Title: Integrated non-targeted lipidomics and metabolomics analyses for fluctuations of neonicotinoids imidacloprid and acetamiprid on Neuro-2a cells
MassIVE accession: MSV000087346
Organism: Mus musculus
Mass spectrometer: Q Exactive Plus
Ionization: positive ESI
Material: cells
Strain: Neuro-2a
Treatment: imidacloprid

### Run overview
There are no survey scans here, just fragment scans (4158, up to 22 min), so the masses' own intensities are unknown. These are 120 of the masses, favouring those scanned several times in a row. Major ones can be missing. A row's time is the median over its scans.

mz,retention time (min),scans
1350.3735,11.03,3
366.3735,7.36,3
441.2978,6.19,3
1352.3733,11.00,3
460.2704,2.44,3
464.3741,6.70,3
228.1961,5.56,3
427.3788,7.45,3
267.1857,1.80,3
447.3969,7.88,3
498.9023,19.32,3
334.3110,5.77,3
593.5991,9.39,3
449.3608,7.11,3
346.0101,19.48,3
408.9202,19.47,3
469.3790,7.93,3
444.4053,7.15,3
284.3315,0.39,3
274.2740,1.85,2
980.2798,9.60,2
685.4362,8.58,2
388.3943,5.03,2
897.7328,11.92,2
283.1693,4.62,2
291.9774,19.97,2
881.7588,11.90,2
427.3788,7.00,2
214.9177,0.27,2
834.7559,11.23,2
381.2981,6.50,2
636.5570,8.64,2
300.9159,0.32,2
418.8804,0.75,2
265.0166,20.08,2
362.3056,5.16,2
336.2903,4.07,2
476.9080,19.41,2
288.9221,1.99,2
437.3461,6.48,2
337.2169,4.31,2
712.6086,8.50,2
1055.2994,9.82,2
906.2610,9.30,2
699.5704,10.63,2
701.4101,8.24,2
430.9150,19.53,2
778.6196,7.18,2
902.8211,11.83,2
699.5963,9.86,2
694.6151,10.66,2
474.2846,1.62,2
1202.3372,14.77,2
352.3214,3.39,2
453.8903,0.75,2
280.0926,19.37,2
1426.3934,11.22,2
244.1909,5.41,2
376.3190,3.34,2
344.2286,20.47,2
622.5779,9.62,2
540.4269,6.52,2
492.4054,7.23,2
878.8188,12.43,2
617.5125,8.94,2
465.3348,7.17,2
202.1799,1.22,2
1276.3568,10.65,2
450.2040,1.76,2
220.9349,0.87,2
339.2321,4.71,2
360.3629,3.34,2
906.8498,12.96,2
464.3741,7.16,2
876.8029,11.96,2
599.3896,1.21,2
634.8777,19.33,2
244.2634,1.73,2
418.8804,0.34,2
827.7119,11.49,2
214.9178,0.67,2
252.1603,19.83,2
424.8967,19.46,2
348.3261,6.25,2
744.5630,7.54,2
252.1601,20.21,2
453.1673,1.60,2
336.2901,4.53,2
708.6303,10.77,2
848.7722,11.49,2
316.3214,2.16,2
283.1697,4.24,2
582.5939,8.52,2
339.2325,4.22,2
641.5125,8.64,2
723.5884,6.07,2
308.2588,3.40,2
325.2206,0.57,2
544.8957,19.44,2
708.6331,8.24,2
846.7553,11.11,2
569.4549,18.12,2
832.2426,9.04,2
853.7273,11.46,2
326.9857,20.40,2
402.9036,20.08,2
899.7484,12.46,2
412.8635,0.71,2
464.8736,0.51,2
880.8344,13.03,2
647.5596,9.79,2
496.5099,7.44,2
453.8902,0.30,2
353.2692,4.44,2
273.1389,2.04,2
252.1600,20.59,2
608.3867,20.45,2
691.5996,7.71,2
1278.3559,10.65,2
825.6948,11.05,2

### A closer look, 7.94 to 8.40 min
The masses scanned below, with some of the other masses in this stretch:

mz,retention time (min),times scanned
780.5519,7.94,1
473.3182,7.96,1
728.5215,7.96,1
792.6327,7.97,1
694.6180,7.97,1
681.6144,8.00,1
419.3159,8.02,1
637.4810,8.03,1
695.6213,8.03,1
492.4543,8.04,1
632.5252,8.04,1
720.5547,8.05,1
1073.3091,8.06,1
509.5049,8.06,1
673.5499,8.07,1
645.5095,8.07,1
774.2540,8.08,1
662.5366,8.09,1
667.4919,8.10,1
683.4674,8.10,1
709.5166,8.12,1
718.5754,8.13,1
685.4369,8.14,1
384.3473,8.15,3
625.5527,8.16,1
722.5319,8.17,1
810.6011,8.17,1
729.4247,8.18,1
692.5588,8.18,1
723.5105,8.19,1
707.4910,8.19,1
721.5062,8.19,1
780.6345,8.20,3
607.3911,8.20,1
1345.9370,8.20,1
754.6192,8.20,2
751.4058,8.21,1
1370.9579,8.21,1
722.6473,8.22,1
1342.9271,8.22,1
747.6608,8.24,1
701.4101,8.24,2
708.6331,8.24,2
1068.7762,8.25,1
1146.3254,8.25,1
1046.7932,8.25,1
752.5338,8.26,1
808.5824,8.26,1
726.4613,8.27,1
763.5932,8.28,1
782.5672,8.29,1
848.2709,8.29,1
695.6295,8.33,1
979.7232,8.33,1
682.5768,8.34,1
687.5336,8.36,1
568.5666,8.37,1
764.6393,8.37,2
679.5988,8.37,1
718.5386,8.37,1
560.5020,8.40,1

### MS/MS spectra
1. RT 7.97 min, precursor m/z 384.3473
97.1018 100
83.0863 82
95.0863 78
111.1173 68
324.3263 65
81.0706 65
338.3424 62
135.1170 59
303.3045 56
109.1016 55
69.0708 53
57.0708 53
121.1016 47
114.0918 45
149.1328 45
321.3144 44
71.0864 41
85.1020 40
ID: Likely formula C23H45NO3 ([M+H]+, ion C23H46NO3+).
Peak assignments: 57.0708 C4H9+; 69.0708 C5H9+; 71.0864 C5H11+; 81.0706 C6H9+; 83.0863 C6H11+; 85.1020 C6H13+; 95.0863 C7H11+; 97.1018 C7H13+; 109.1016 C8H13+; 111.1173 C8H15+; 114.0918 C6H12NO+; 121.1016 C9H13+; 135.1170 C10H15+; 149.1328 C11H17+; 324.3263 C21H42NO+ (loss of C2H4O2); 338.3424 C22H44NO+ (loss of CH2O2)

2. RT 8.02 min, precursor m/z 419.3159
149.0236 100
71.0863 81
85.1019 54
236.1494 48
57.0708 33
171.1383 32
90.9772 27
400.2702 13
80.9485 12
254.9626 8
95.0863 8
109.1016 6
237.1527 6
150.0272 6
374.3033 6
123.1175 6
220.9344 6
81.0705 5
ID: Likely formula C26H42O4 ([M+H]+, ion C26H43O4+). Class: Benzene and substituted derivatives.
Candidates for C26H42O4 [M+H]+, with the chance of each: 38% Maxacalcitol, C=C1C(=CC=C2CCCC3(C)C2CCC3C(C)OCCC(C)(C)O)CC(O)CC1O; 9% Diisononyl phthalate, CC(C)CCCCCCOC(=O)c1ccccc1C(=O)OCCCCCCC(C)C; 7% bis(4,5-dimethylheptyl) benzene-1,2-dicarboxylate, CCC(C)C(C)CCCOC(=O)c1ccccc1C(=O)OCCCC(C)C(C)CC; 5% bis(4,5,5-trimethylhexyl) benzene-1,2-dicarboxylate, CC(CCCOC(=O)c1ccccc1C(=O)OCCCC(C)C(C)(C)C)C(C)(C)C; 4% Octyl decyl phthalate, CCCCCCCCCCOC(=O)c1ccccc1C(=O)OCCCCCCCC; 37% other
Peak assignments: 57.0708 C4H9+; 71.0863 C5H11+; 81.0705 C6H9+; 85.1019 C6H13+; 95.0863 C7H11+; 109.1016 C8H13+; 149.0236 C8H5O3+; 171.1383 C10H19O2+

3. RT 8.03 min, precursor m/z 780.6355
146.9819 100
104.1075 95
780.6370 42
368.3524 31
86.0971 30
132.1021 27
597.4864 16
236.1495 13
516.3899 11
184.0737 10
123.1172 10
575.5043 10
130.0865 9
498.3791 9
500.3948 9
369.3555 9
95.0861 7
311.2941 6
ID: Ion formula probably C46H86NO8+.
Peak assignments: 86.0971 C5H12N+; 95.0861 C7H11+; 104.1075 C5H14NO+; 130.0865 C6H12NO2+; 132.1021 C6H14NO2+; 236.1495 C10H22NO5+; 368.3524 C23H46NO2+; 498.3791 C28H52NO6+; 500.3948 C28H54NO6+; 516.3899 C28H54NO7+; 575.5043 C37H67O4+; 780.6370 precursor

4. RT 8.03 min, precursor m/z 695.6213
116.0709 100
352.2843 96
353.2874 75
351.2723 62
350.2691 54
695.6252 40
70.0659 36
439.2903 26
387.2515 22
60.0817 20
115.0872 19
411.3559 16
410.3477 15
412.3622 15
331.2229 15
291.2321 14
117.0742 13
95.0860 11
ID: Low-mass fragments fit 116.0709 C5H10NO2+, 115.0872 C5H11N2O+, 95.0860 C7H11+, 70.0659 C4H8N+, 60.0817 C3H10N+. Formula: undetermined. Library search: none.

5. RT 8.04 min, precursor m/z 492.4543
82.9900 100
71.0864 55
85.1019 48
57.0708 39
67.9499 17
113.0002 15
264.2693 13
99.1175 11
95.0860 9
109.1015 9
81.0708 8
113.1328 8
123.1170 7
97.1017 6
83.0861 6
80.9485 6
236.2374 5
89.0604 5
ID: Low-mass fragments fit 113.1328 C8H17+, 109.1015 C8H13+, 99.1175 C7H15+, 97.1017 C7H13+, 95.0860 C7H11+, 89.0604 C4H9O2+, 85.1019 C6H13+, 83.0861 C6H11+, 81.0708 C6H9+, 71.0864 C5H11+, 57.0708 C4H9+. Formula: undetermined. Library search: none.

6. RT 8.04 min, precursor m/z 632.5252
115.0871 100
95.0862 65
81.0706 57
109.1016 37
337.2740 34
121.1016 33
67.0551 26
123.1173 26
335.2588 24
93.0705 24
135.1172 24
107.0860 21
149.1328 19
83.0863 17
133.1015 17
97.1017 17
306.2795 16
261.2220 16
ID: The ion is C39H70NO5+.
Peak assignments: 67.0551 C5H7+; 81.0706 C6H9+; 83.0863 C6H11+; 93.0705 C7H9+; 95.0862 C7H11+; 97.1017 C7H13+; 107.0860 C8H11+; 109.1016 C8H13+; 121.1016 C9H13+; 133.1015 C10H13+; 135.1172 C10H15+; 149.1328 C11H17+; 261.2220 C18H29O+; 306.2795 C20H36NO+; 335.2588 C21H35O3+; 337.2740 C21H37O3+

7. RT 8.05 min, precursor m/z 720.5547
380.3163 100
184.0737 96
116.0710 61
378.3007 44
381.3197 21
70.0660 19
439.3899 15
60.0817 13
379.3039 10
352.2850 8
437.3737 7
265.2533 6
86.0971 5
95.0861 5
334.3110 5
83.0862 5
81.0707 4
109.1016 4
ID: PC 31:0, C39H78NO8P, [M+H]+; phosphatidylcholine by its class-specific fragments.
Peak assignments: 60.0817 C3H10N+; 70.0660 C4H8N+; 81.0707 C6H9+; 83.0862 C6H11+; 86.0971 C5H12N+; 95.0861 C7H11+; 109.1016 C8H13+; 116.0710 C5H10NO2+; 184.0737 C5H15NO4P+; 265.2533 C18H33O+; 334.3110 C22H40NO+; 352.2850 C21H38NO3+; 378.3007 C23H40NO3+; 380.3163 C23H42NO3+

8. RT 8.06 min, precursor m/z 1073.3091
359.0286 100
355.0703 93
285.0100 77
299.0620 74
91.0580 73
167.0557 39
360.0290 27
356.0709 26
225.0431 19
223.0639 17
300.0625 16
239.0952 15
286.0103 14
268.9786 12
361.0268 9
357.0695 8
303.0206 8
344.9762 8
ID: Likely siloxane background ion.

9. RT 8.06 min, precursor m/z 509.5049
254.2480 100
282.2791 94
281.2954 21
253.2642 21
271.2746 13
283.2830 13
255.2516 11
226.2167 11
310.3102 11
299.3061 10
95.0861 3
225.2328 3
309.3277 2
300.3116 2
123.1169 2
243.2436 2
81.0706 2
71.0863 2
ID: [M+H]+ of C32H64N2O2; probably N-[2-(tetradecanoylamino)ethyl]hexadecanamide, CCCCCCCCCCCCCCCC(=O)NCCNC(=O)CCCCCCCCCCCCC or a near isomer.
Peak assignments: 226.2167 C14H28NO+; 253.2642 C16H33N2+; 254.2480 C16H32NO+; 271.2746 C16H35N2O+; 281.2954 C18H37N2+; 299.3061 C18H39N2O+

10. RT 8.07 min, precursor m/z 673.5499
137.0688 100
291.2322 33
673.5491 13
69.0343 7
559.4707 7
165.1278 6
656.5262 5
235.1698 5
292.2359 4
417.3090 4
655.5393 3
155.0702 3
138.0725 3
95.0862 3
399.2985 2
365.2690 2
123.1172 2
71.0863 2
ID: Ion formula probably C41H73N2O5+. Another ion of the same compound would help confirm this.
Peak assignments: 69.0343 C4H5O+; 165.1278 C11H17O+; 235.1698 C15H23O2+; 291.2322 C19H31O2+; 656.5262 C41H70NO5+ (loss of NH3); 673.5491 precursor

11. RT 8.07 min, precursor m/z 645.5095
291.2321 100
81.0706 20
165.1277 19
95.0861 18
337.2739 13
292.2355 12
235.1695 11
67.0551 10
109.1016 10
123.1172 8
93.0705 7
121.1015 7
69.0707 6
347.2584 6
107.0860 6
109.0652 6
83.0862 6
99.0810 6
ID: Likely formula C40H68O6 ([M+H]+, ion C40H69O6+).
Peak assignments: 67.0551 C5H7+; 69.0707 C5H9+; 81.0706 C6H9+; 83.0862 C6H11+; 93.0705 C7H9+; 95.0861 C7H11+; 99.0810 C6H11O+; 107.0860 C8H11+; 109.0652 C7H9O+; 109.1016 C8H13+; 121.1015 C9H13+; 165.1277 C11H17O+; 235.1695 C15H23O2+; 291.2321 C19H31O2+; 337.2739 C21H37O3+; 347.2584 C22H35O3+

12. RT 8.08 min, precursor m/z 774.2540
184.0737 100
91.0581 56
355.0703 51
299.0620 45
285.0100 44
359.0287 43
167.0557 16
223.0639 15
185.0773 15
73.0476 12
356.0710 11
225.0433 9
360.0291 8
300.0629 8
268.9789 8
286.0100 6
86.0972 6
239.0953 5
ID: Likely siloxane background ion.

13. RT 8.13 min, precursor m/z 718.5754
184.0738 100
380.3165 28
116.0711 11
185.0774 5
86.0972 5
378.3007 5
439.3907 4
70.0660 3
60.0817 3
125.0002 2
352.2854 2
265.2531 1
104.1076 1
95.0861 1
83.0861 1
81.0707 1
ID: Level 3: PC O-32:1 | C40H80NO7P | [M+H]+.
Peak assignments: 86.0972 C5H12N+; 116.0711 C5H10NO2+; 184.0738 C5H15NO4P+; 378.3007 C23H40NO3+; 380.3165 C23H42NO3+

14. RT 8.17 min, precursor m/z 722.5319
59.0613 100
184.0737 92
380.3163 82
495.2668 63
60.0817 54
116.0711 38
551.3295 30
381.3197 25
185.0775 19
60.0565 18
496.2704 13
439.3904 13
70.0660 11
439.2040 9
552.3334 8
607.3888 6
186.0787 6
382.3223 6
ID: Low-mass fragments fit 116.0711 C5H10NO2+, 70.0660 C4H8N+, 60.0817 C3H10N+, 59.0613 C2H7N2+. Formula: undetermined. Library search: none.

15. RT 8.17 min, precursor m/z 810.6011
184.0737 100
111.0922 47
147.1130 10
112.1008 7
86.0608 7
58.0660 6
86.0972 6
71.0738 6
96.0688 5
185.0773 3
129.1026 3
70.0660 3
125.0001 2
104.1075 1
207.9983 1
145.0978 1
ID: [M+H]+ of PC 38:4, C46H84NO8P (rule-based lipid annotation).
Peak assignments: 58.0660 C3H8N+; 86.0608 C4H8NO+; 86.0972 C5H12N+; 184.0737 C5H15NO4P+

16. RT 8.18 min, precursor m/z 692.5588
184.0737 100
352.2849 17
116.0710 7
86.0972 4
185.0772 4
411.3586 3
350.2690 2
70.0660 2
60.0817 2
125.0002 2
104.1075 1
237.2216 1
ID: Lipid: PC O-30:0 (C38H78NO7P, [M+H]+).
Peak assignments: 86.0972 C5H12N+; 116.0710 C5H10NO2+; 184.0737 C5H15NO4P+; 352.2849 C21H38NO3+

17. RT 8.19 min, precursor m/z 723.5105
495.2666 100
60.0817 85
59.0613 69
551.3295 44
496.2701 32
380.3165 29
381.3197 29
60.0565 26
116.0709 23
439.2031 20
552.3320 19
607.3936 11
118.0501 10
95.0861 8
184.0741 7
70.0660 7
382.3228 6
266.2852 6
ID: Low-mass fragments fit 118.0501 C4H8NO3+, 116.0709 C5H10NO2+, 95.0861 C7H11+, 70.0660 C4H8N+, 60.0817 C3H10N+, 59.0613 C2H7N2+. Formula: undetermined. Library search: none.

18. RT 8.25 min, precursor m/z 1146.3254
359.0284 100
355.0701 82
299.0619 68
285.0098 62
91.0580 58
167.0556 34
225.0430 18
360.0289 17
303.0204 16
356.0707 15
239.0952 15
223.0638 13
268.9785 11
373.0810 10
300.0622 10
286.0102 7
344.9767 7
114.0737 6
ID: Likely siloxane background ion.

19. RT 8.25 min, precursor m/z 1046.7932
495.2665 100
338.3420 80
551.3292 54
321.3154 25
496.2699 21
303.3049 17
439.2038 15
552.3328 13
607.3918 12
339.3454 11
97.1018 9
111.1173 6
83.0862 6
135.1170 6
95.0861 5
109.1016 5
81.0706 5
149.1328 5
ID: Low-mass fragments fit 135.1170 C10H15+, 111.1173 C8H15+, 109.1016 C8H13+, 97.1018 C7H13+, 95.0861 C7H11+, 83.0862 C6H11+. Formula: undetermined. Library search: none.

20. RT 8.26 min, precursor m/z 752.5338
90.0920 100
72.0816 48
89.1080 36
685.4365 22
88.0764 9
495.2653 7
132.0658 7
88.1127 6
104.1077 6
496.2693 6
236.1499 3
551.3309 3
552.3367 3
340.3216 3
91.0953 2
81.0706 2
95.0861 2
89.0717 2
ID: Low-mass fragments fit 132.0658 C5H10NO3+, 104.1077 C5H14NO+, 90.0920 C4H12NO+, 89.1080 C4H13N2+, 88.1127 C5H14N+, 88.0764 C4H10NO+, 72.0816 C4H10N+. Formula: undetermined. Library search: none.

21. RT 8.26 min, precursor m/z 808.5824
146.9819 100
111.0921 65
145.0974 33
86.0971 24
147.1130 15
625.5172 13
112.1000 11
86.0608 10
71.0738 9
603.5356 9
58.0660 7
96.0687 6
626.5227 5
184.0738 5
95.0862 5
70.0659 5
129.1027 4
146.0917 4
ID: Ion formula probably C44H84NNaO8P+. The call may need more than this one scan.
Peak assignments: 58.0660 C3H8N+; 70.0659 C4H8N+; 86.0608 C4H8NO+; 86.0971 C5H12N+; 95.0862 C7H11+; 146.9819 C2H5NaO4P+

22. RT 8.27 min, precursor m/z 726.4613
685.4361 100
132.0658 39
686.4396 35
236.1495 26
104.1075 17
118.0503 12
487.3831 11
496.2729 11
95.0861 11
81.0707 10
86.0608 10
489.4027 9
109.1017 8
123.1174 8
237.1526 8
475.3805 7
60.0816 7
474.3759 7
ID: Low-mass fragments fit 132.0658 C5H10NO3+, 118.0503 C4H8NO3+, 109.1017 C8H13+, 104.1075 C5H14NO+, 95.0861 C7H11+, 86.0608 C4H8NO+, 81.0707 C6H9+, 60.0816 C3H10N+. Formula: undetermined. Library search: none.

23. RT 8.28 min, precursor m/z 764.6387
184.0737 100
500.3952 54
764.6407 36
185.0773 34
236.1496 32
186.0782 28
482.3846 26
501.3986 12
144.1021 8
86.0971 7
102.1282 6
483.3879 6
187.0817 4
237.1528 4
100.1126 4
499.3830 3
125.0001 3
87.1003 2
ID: DGTS or DGTA betaine lipid; DGTS 36:2; C46H85NO7; [M+H]+.
Peak assignments: 102.1282 C6H16N+; 144.1021 C7H14NO2+; 236.1496 C10H22NO5+; 482.3846 C28H52NO5+; 500.3952 C28H54NO6+; 764.6407 precursor

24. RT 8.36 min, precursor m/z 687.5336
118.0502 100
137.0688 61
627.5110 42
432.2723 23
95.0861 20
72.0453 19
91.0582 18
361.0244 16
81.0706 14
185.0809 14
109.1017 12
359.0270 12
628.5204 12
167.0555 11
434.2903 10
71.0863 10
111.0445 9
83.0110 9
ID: Low-mass fragments fit 118.0502 C4H8NO3+, 111.0445 C6H7O2+, 109.1017 C8H13+, 95.0861 C7H11+, 81.0706 C6H9+, 72.0453 C3H6NO+, 71.0863 C5H11+. Formula: undetermined. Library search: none.

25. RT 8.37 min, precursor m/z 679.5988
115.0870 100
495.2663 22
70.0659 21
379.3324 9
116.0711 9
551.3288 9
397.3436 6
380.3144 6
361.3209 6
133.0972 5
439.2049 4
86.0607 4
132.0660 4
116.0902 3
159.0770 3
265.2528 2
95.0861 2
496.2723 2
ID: Likely formula C41H78N2O5 ([M+H]+, ion C41H79N2O5+). Class: Carboxylic acids and derivatives.
Candidates for C41H78N2O5 [M+H]+, with the chance of each: 13% CCCCCCCCC=CCCCCCCCC(=O)OC(CCCCCCCCCCCCCCC)CC(=O)NC(CCCN)C(=O)O (in silico); 6% CCCCCCCCC=CCCCCCCCC(=O)OC(CCCCCCCCC)CCCCCCCC(=O)NC(CCCN)C(=O)O; 3% CCCCCCCCC=CCCCCCCCC(=O)OC(CCCCCC)CCCCCCCCCCC(=O)NC(CCCN)C(=O)O (in silico); 78% other
Peak assignments: 70.0659 C4H8N+; 115.0870 C5H11N2O+; 116.0711 C5H10NO2+; 133.0972 C5H13N2O2+; 379.3324 C23H43N2O2+; 397.3436 C23H45N2O3+

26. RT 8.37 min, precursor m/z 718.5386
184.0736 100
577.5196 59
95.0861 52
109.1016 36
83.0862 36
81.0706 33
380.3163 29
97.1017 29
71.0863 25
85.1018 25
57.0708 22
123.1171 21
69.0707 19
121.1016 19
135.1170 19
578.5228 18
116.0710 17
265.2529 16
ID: The ion is C39H77NO8P+. Class: Glycerophospholipids.
Peak assignments: 57.0708 C4H9+; 69.0707 C5H9+; 71.0863 C5H11+; 81.0706 C6H9+; 83.0862 C6H11+; 85.1018 C6H13+; 95.0861 C7H11+; 97.1017 C7H13+; 109.1016 C8H13+; 116.0710 C5H10NO2+; 121.1016 C9H13+; 135.1170 C10H15+; 184.0736 C5H15NO4P+; 265.2529 C18H33O+; 380.3163 C23H42NO3+; 577.5196 C37H69O4+

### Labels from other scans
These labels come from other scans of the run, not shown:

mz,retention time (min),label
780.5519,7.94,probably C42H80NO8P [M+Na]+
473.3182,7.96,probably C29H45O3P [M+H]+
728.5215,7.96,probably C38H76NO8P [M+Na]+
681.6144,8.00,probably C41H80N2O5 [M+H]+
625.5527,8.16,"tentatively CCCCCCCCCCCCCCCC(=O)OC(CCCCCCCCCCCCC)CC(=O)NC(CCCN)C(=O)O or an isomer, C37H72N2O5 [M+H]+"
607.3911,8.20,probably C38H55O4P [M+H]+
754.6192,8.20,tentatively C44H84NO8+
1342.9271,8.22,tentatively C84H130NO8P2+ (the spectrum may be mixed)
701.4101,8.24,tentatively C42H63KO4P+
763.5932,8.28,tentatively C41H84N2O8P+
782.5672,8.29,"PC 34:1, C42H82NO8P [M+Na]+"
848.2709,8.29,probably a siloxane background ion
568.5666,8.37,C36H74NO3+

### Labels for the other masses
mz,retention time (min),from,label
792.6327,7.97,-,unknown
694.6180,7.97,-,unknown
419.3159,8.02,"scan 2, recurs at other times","probably C26H42O4 [M+H]+ (perhaps background, or a peak's tail)"
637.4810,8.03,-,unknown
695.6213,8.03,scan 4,unknown
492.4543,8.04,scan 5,unknown
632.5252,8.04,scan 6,C39H70NO5+
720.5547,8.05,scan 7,"PC 31:0, C39H78NO8P [M+H]+"
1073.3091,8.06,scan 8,probably a siloxane background ion
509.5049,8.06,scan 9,"likely N-[2-(tetradecanoylamino)ethyl]hexadecanamide or an isomer, C32H64N2O2 [M+H]+, usually a lab contaminant"
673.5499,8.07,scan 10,tentatively C41H73N2O5+
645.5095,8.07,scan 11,probably C40H68O6 [M+H]+
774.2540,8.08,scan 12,probably a siloxane background ion
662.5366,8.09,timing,probably [M+NH4]+ of the molecule that gives 645.5095 (C40H68O6)
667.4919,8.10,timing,probably [M+Na]+ of the molecule that gives 645.5095 (C40H68O6)
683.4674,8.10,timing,probably [M+K]+ of the molecule that gives 645.5095 (C40H68O6)
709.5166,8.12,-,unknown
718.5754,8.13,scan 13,"PC O-32:1, C40H80NO7P [M+H]+"
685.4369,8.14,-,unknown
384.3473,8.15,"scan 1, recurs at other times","probably C23H45NO3 [M+H]+ (perhaps background, or a peak's tail)"
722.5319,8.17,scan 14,unknown
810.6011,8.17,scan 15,"PC 38:4, C46H84NO8P [M+H]+"
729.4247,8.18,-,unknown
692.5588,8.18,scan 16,"PC O-30:0, C38H78NO7P [M+H]+"
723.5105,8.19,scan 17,unknown
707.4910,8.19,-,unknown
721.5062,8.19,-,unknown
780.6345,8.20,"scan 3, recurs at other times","tentatively C46H86NO8+ (perhaps background, or a peak's tail)"
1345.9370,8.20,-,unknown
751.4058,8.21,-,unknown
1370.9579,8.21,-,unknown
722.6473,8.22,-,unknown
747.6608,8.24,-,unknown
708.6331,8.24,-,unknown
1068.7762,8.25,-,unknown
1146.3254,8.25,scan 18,probably a siloxane background ion
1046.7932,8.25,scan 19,unknown
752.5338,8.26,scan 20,unknown
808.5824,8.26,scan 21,tentatively C44H84NNaO8P+
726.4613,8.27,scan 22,unknown
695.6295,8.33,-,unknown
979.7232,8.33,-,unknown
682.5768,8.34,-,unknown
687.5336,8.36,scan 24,unknown
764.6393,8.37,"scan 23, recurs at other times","DGTS 36:2, C46H85NO7 [M+H]+ (perhaps background, or a peak's tail)"
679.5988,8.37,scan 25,probably C41H78N2O5 [M+H]+
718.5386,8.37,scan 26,C39H77NO8P+
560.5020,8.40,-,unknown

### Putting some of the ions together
- At 8.07 min, 4 masses probably come from one molecule, C40H68O6: 645.5095 [M+H]+, 667.4919 [M+Na]+, 662.5366 [M+NH4]+ and 683.4674 [M+K]+.